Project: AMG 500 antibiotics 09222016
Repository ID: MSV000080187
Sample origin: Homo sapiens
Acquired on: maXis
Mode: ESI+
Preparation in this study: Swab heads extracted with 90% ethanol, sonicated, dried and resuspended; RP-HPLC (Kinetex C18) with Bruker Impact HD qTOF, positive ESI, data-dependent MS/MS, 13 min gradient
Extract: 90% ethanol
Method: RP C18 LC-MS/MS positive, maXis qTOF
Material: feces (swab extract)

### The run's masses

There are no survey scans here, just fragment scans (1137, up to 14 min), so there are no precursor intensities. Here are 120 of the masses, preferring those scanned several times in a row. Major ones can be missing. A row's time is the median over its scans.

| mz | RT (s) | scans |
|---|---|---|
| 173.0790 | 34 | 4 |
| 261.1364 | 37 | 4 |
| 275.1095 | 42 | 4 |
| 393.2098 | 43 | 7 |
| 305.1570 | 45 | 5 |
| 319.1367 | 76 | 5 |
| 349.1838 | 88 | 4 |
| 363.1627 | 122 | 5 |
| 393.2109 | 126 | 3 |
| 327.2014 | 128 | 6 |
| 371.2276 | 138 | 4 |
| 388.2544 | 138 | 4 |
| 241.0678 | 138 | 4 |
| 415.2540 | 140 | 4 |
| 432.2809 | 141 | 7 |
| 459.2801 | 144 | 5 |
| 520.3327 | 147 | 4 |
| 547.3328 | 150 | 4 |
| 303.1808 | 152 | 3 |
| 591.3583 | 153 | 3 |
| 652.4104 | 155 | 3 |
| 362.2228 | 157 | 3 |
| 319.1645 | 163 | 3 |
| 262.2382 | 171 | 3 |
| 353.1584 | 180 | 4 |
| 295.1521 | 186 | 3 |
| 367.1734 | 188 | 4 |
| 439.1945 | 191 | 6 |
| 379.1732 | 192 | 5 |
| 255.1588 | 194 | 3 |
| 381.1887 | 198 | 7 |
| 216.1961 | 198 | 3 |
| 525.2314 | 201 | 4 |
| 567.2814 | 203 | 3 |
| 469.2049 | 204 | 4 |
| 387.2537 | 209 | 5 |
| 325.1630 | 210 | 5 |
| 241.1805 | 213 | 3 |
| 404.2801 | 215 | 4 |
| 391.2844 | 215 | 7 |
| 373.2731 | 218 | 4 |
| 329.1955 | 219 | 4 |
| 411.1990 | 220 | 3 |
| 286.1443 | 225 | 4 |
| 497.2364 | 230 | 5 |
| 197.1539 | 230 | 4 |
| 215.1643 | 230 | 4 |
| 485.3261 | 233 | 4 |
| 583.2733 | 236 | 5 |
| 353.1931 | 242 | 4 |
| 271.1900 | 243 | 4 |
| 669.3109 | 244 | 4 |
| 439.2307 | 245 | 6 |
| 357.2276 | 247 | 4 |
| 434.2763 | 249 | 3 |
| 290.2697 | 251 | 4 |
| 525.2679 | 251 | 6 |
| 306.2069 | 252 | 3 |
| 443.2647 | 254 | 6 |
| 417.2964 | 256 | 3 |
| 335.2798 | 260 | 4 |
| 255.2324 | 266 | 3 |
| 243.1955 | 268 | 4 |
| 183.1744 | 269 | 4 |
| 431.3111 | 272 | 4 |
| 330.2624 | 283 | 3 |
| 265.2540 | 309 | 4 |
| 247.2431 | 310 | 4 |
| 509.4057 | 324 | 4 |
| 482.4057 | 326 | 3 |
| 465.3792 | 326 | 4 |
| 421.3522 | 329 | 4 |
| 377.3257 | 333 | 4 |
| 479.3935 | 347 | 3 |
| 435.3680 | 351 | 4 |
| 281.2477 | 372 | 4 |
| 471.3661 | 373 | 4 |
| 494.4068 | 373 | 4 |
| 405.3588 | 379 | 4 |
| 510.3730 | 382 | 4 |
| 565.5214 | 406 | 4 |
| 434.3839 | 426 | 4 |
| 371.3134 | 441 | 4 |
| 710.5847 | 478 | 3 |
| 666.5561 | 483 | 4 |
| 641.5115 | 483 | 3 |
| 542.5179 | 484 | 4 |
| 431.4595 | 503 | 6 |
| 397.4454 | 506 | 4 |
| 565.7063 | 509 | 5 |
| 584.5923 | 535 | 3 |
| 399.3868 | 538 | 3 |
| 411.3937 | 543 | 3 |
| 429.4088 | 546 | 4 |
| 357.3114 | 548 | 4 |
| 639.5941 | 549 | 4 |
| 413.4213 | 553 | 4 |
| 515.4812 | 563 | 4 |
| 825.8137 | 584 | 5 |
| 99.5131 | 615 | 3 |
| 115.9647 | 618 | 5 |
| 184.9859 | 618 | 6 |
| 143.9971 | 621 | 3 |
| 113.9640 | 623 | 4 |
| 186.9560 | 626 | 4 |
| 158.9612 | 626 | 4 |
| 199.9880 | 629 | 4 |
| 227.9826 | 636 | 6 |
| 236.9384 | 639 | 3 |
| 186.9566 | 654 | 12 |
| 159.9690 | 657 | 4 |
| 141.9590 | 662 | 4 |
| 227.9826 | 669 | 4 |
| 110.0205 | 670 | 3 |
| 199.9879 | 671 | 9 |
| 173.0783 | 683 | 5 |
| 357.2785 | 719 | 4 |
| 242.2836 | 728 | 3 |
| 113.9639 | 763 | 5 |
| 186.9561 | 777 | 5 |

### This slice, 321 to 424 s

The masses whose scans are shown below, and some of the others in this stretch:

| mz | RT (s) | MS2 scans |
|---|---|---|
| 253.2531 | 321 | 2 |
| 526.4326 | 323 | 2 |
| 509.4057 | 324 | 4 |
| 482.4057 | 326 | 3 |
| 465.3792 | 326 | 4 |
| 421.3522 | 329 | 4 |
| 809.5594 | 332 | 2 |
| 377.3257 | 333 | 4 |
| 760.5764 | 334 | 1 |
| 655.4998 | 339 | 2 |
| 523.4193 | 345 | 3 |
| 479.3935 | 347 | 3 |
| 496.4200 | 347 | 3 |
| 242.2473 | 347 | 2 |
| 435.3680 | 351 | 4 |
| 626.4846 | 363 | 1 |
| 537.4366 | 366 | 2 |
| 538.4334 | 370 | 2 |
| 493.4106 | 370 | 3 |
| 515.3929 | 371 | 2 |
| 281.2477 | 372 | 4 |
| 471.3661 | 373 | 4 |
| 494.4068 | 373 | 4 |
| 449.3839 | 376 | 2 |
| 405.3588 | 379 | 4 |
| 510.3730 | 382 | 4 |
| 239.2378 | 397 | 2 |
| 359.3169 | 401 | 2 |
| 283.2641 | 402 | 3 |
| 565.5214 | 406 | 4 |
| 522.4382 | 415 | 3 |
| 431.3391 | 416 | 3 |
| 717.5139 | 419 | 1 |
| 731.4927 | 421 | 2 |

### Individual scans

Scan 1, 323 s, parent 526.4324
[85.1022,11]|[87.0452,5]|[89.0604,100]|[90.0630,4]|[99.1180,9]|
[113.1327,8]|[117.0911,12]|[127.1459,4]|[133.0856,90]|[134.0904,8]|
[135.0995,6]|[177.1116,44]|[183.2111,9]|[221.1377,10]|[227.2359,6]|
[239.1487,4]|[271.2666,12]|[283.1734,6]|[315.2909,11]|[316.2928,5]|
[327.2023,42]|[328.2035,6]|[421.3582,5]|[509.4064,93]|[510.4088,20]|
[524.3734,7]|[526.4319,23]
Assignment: C27H60NO8+; most likely C27H56O8 as [M+NH4]+. No structure assigned. Likely class: Organooxygen compounds.
Fragment ions: 526.4319 C27H60NO8+ precursor | 509.4064 C27H57O8+ (loss of NH3) | 327.2023 C14H31O8+ | 283.1734 C12H27O7+ | 271.2666 C17H35O2+ | 239.1487 C10H23O6+ | 227.2359 C15H31O+ | 183.2111 C13H27+ | 117.0911 C6H13O2+ | 113.1327 C8H17+ | 99.1180 C7H15+ | 87.0452 C4H7O2+ | 85.1022 C6H13+
Possible structures for C27H56O8 [M+NH4]+ (probability): CCCCCCCCCCCCCOCCOCCOCCOCCOCCOCCOCCO (23%) | CC(C)CCCCCCCCCCOCCOCCOCCOCCOCCOCCOCCO (16%) | other (61%)

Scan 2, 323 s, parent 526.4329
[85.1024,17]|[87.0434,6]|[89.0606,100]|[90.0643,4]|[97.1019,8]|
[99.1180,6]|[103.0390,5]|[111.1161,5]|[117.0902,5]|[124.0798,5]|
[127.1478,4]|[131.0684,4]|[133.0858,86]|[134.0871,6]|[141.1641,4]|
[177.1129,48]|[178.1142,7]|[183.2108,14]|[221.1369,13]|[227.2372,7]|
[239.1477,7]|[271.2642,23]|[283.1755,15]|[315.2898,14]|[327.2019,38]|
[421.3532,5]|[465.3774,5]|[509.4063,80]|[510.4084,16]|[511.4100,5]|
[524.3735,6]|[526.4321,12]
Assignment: C27H60NO8+; most likely C27H56O8 as [M+NH4]+. No structure assigned. Likely class: Organooxygen compounds.
Fragment ions: 526.4321 C27H60NO8+ precursor | 509.4063 C27H57O8+ (loss of NH3) | 465.3774 C25H53O7+ (loss of C2H7NO) | 421.3532 C23H49O6+ | 327.2019 C14H31O8+ | 283.1755 C12H27O7+ | 271.2642 C17H35O2+ | 239.1477 C10H23O6+ | 227.2372 C15H31O+ | 183.2108 C13H27+ | 141.1641 C10H21+ | 127.1478 C9H19+ | 117.0902 C6H13O2+ | 111.1161 C8H15+ | 103.0390 C4H7O3+ | 99.1180 C7H15+ | 97.1019 C7H13+ | 87.0434 C4H7O2+ | 85.1024 C6H13+
Possible structures for C27H56O8 [M+NH4]+ (probability): CCCCCCCCCCCCCOCCOCCOCCOCCOCCOCCOCCO (23%) | CC(C)CCCCCCCCCCOCCOCCOCCOCCOCCOCCOCCO (16%) | other (61%)

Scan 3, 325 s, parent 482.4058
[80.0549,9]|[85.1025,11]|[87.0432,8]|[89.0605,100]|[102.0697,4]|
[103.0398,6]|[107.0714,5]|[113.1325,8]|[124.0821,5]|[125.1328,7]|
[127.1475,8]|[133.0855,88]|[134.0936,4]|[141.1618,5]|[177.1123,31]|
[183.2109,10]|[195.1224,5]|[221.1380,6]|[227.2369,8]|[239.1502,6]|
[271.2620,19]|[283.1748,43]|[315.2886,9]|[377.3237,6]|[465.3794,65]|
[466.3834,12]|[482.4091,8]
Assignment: C25H56NO7+; most likely C25H52O7 as [M+NH4]+. No structure assigned. Likely class: Organooxygen compounds. A better scan would help confirm this.
Fragment ions: 482.4091 C25H56NO7+ precursor | 465.3794 C25H53O7+ (loss of NH3) | 377.3237 C21H45O5+ | 283.1748 C12H27O7+ | 239.1502 C10H23O6+ | 227.2369 C15H31O+ | 195.1224 C8H19O5+ | 183.2109 C13H27+ | 127.1475 C9H19+ | 125.1328 C9H17+ | 113.1325 C8H17+ | 107.0714 C4H11O3+ | 103.0398 C4H7O3+ | 87.0432 C4H7O2+ | 85.1025 C6H13+

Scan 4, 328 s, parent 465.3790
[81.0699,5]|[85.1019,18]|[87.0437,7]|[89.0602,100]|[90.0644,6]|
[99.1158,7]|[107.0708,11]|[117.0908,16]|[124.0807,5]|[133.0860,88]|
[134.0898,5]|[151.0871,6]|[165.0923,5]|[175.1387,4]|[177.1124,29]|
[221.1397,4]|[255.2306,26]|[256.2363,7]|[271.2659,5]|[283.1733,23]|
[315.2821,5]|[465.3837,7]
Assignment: Appears at about the same time as scan 3, and together they fit one molecule, C25H52O7, as [M+NH4]+ there and [M+H]+ here. So this ion is probably C25H53O7+.
Fragment ions: 465.3837 C25H53O7+ precursor | 283.1733 C12H27O7+ | 271.2659 C17H35O2+ | 255.2306 C16H31O2+ | 165.0923 C10H13O2+ | 117.0908 C6H13O2+ | 107.0708 C4H11O3+ | 99.1158 C7H15+ | 87.0437 C4H7O2+ | 85.1019 C6H13+ | 81.0699 C6H9+

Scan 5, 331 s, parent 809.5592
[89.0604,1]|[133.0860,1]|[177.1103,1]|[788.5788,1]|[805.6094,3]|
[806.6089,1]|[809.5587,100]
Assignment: Best ion formula, uncertain: C40H82NaO14+. Another ion of the same compound would help confirm this.

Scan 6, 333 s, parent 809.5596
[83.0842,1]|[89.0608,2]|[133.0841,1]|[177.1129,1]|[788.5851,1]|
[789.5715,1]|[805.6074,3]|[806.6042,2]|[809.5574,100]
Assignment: Best ion formula, uncertain: C40H82NaO14+. Another ion of the same compound would help confirm this.

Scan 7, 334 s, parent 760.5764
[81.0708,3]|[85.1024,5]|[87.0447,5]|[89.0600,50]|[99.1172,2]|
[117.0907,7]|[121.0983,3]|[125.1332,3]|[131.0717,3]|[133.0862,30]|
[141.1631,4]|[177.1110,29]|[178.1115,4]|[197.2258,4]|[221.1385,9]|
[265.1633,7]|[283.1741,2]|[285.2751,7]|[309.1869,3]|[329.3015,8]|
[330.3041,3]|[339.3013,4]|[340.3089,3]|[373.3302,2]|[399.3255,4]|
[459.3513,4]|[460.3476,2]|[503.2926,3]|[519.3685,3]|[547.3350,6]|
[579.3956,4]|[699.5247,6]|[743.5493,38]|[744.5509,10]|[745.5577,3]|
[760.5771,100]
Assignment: [M+NH4]+ of C38H78O13; a weak lead is CCCCCCCCCCCCCCOCCOCCOCCOCCOCCOCCOCCOCCOCCOCCOCCOCCO or something close to it. Likely class: Organooxygen compounds.
Fragment ions: 760.5771 C38H82NO13+ precursor | 743.5493 C38H79O13+ (loss of NH3) | 699.5247 C36H75O12+ (loss of C2H7NO) | 547.3350 C24H51O13+ | 399.3255 C27H43O2+ | 373.3302 C22H45O4+ | 339.3013 C25H39+ | 329.3015 C20H41O3+ | 309.1869 C21H25O2+ | 283.1741 C12H27O7+ | 265.1633 C12H25O6+ | 221.1385 C10H21O5+ | 197.2258 C14H29+ | 177.1110 C8H17O4+ | 141.1631 C10H21+ | 133.0862 C6H13O3+ | 131.0717 C6H11O3+ | 125.1332 C9H17+ | 117.0907 C6H13O2+ | 99.1172 C7H15+ | 89.0600 C4H9O2+ | 87.0447 C4H7O2+ | 85.1024 C6H13+ | 81.0708 C6H9+
Possible structures for C38H78O13 [M+NH4]+ (probability): CCCCCCCCCCCCCCOCCOCCOCCOCCOCCOCCOCCOCCOCCOCCOCCOCCO (25%) | other (75%)

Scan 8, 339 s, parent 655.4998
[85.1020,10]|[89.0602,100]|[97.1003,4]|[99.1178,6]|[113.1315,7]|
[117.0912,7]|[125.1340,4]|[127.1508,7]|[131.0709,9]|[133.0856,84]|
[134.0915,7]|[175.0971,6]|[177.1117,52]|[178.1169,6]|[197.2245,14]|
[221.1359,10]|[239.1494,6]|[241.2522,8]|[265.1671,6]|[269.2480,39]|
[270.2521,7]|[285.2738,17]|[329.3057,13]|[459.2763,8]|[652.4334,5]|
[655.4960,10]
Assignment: C34H71O11+; most likely C34H70O11 as [M+H]+. No structure assigned. Likely class: Organooxygen compounds. A better scan would help confirm this.
Fragment ions: 655.4960 C34H71O11+ precursor | 459.2763 C20H43O11+ | 329.3057 C20H41O3+ | 269.2480 C17H33O2+ | 265.1671 C12H25O6+ | 241.2522 C16H33O+ | 239.1494 C10H23O6+ | 197.2245 C14H29+ | 177.1117 C8H17O4+ | 175.0971 C8H15O4+ | 133.0856 C6H13O3+ | 131.0709 C6H11O3+ | 125.1340 C9H17+ | 117.0912 C6H13O2+ | 113.1315 C8H17+ | 99.1178 C7H15+ | 97.1003 C7H13+ | 89.0602 C4H9O2+ | 85.1020 C6H13+
Possible structures for C34H70O11 [M+H]+ (probability): CCCCCCCCCCCCCCOCCOCCOCCOCCOCCOCCOCCOCCOCCOCCO (42%) | other (58%)

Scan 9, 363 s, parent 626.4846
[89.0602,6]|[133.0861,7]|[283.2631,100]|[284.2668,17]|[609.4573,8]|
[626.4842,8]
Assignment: [M+NH4]+ of C32H64O10; a weak lead is CCCCCCCCCCCCCCCC(=O)OCCOCCOCCOCCOCCOCCOCCOCCO or something close to it. Likely class: Fatty Acyls.
Fragment ions: 626.4842 C32H68NO10+ precursor | 609.4573 C32H65O10+ (loss of NH3) | 283.2631 C18H35O2+ | 133.0861 C6H13O3+ | 89.0602 C4H9O2+

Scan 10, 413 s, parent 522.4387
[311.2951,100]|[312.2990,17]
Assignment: Composition C28H60NO7+; not identified further. Some main peaks are unassigned, so the spectrum may be mixed.

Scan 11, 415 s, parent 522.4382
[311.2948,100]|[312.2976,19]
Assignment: Composition C28H60NO7+; not identified further. Some main peaks are unassigned, so the spectrum may be mixed.

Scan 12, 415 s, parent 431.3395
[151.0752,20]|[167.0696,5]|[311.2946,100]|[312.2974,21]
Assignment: [M+H]+ of C24H46O6; a weak lead is Sorbitan stearate, CCCCCCCCCCCCCCCCCC(=O)OCC(O)C1OCC(O)C1O or something close to it.
Fragment ions: 311.2946 C20H39O2+ | 167.0696 C9H11O3+ | 151.0752 C9H11O2+

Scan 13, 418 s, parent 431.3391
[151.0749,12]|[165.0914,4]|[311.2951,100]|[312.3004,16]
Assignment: [M+H]+ of C24H46O6; a weak lead is Sorbitan stearate, CCCCCCCCCCCCCCCCCC(=O)OCC(O)C1OCC(O)C1O or something close to it.
Fragment ions: 311.2951 C20H39O2+ | 165.0914 C10H13O2+ | 151.0749 C9H11O2+

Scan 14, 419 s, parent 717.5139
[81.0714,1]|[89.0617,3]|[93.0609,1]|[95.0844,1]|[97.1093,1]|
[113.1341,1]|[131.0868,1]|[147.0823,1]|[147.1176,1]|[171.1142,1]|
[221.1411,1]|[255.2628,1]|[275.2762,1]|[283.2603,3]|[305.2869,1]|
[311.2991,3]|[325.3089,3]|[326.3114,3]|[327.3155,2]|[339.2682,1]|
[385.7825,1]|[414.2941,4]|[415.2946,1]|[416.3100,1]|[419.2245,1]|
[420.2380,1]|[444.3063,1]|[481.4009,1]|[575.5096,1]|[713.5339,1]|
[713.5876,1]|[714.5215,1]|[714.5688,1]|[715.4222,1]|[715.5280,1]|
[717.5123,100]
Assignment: By mass alone: 113.1341 C8H17+, 89.0617 C4H9O2+, 81.0714 C6H9+.

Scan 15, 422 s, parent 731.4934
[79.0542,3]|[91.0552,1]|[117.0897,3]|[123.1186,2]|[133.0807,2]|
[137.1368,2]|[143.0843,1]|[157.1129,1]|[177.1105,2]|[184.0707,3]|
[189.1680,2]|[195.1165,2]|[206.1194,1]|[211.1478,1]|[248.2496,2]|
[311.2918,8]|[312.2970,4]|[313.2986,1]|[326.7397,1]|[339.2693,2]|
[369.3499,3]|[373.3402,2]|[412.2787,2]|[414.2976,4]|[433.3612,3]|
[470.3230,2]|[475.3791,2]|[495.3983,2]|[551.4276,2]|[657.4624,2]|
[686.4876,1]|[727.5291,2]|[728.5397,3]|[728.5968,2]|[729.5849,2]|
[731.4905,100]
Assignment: Mass differences fit C6H12O6 to 551.4276. By mass alone: 123.1186 C9H15+.

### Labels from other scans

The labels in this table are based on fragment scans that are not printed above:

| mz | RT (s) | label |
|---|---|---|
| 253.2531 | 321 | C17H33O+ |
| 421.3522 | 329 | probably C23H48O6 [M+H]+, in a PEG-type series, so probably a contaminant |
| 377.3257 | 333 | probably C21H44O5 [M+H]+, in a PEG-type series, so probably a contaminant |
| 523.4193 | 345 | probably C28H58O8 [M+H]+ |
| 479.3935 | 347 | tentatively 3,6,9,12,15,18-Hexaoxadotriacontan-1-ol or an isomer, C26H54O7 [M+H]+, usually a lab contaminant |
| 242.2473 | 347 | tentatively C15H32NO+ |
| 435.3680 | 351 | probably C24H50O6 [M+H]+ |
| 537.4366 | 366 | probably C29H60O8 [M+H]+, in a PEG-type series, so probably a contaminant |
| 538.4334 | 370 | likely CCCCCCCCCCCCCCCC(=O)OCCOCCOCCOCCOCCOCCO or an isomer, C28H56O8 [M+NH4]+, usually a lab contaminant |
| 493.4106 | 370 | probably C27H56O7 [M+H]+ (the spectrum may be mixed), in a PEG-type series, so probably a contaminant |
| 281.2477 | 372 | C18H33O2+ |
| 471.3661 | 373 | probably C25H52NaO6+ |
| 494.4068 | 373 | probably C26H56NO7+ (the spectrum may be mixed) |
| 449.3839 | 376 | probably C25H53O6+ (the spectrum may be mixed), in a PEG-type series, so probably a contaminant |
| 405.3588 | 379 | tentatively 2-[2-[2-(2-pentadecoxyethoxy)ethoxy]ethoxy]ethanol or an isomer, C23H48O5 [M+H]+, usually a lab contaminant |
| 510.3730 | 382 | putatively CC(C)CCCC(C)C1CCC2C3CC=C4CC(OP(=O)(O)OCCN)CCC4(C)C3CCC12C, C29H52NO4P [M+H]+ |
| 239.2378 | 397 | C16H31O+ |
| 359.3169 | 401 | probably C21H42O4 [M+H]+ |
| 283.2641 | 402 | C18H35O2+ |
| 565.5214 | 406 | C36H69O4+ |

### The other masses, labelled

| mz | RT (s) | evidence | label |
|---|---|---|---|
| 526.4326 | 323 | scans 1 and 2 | probably C27H56O8 [M+NH4]+ |
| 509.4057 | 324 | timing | probably [M+H]+ of the molecule that gives 526.4326 (C27H56O8) |
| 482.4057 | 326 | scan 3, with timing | probably [M+NH4]+ of the molecule that gives 465.3792 (C25H52O7), in a PEG-type series, so probably a contaminant |
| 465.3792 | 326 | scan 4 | probably C25H52O7 [M+H]+, in a PEG-type series, so probably a contaminant |
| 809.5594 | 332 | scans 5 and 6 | tentatively C40H82NaO14+ |
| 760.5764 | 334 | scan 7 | tentatively CCCCCCCCCCCCCCOCCOCCOCCOCCOCCOCCOCCOCCOCCOCCOCCOCCO or an isomer, C38H78O13 [M+NH4]+, usually a lab contaminant |
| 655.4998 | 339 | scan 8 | probably C34H70O11 [M+H]+ |
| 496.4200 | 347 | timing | probably [M+NH4]+ of the molecule that gives 479.3935 (tentatively 3,6,9,12,15,18-Hexaoxadotriacontan-1-ol or an isomer), usually a lab contaminant |
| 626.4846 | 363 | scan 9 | tentatively CCCCCCCCCCCCCCCC(=O)OCCOCCOCCOCCOCCOCCOCCOCCO or an isomer, C32H64O10 [M+NH4]+, usually a lab contaminant |
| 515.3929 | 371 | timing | probably [M+Na]+ of the molecule that gives 493.4106 (C27H56O7), in a PEG-type series, so probably a contaminant |
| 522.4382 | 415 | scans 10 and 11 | probably C28H60NO7+ (the spectrum may be mixed) |
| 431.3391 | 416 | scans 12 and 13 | tentatively Sorbitan stearate or an isomer, C24H46O6 [M+H]+, usually a lab contaminant |
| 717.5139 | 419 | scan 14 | unassigned |
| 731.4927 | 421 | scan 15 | unassigned |

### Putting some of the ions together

- At 323 s, 2 masses probably come from one molecule, C27H56O8: 526.4326 [M+NH4]+ and 509.4057 [M+H]+.
- At 326 s, 2 masses probably come from one molecule, C25H52O7, in a PEG-type series, so probably a contaminant: 465.3792 [M+H]+ and 482.4057 [M+NH4]+.
- At 347 s, 2 masses probably come from one molecule, tentatively 3,6,9,12,15,18-Hexaoxadotriacontan-1-ol or an isomer (C26H54O7), usually a lab contaminant: 479.3935 [M+H]+ and 496.4200 [M+NH4]+.
- At 370 s, 2 masses probably come from one molecule, C27H56O7, in a PEG-type series, so probably a contaminant: 493.4106 [M+H]+ and 515.3929 [M+Na]+.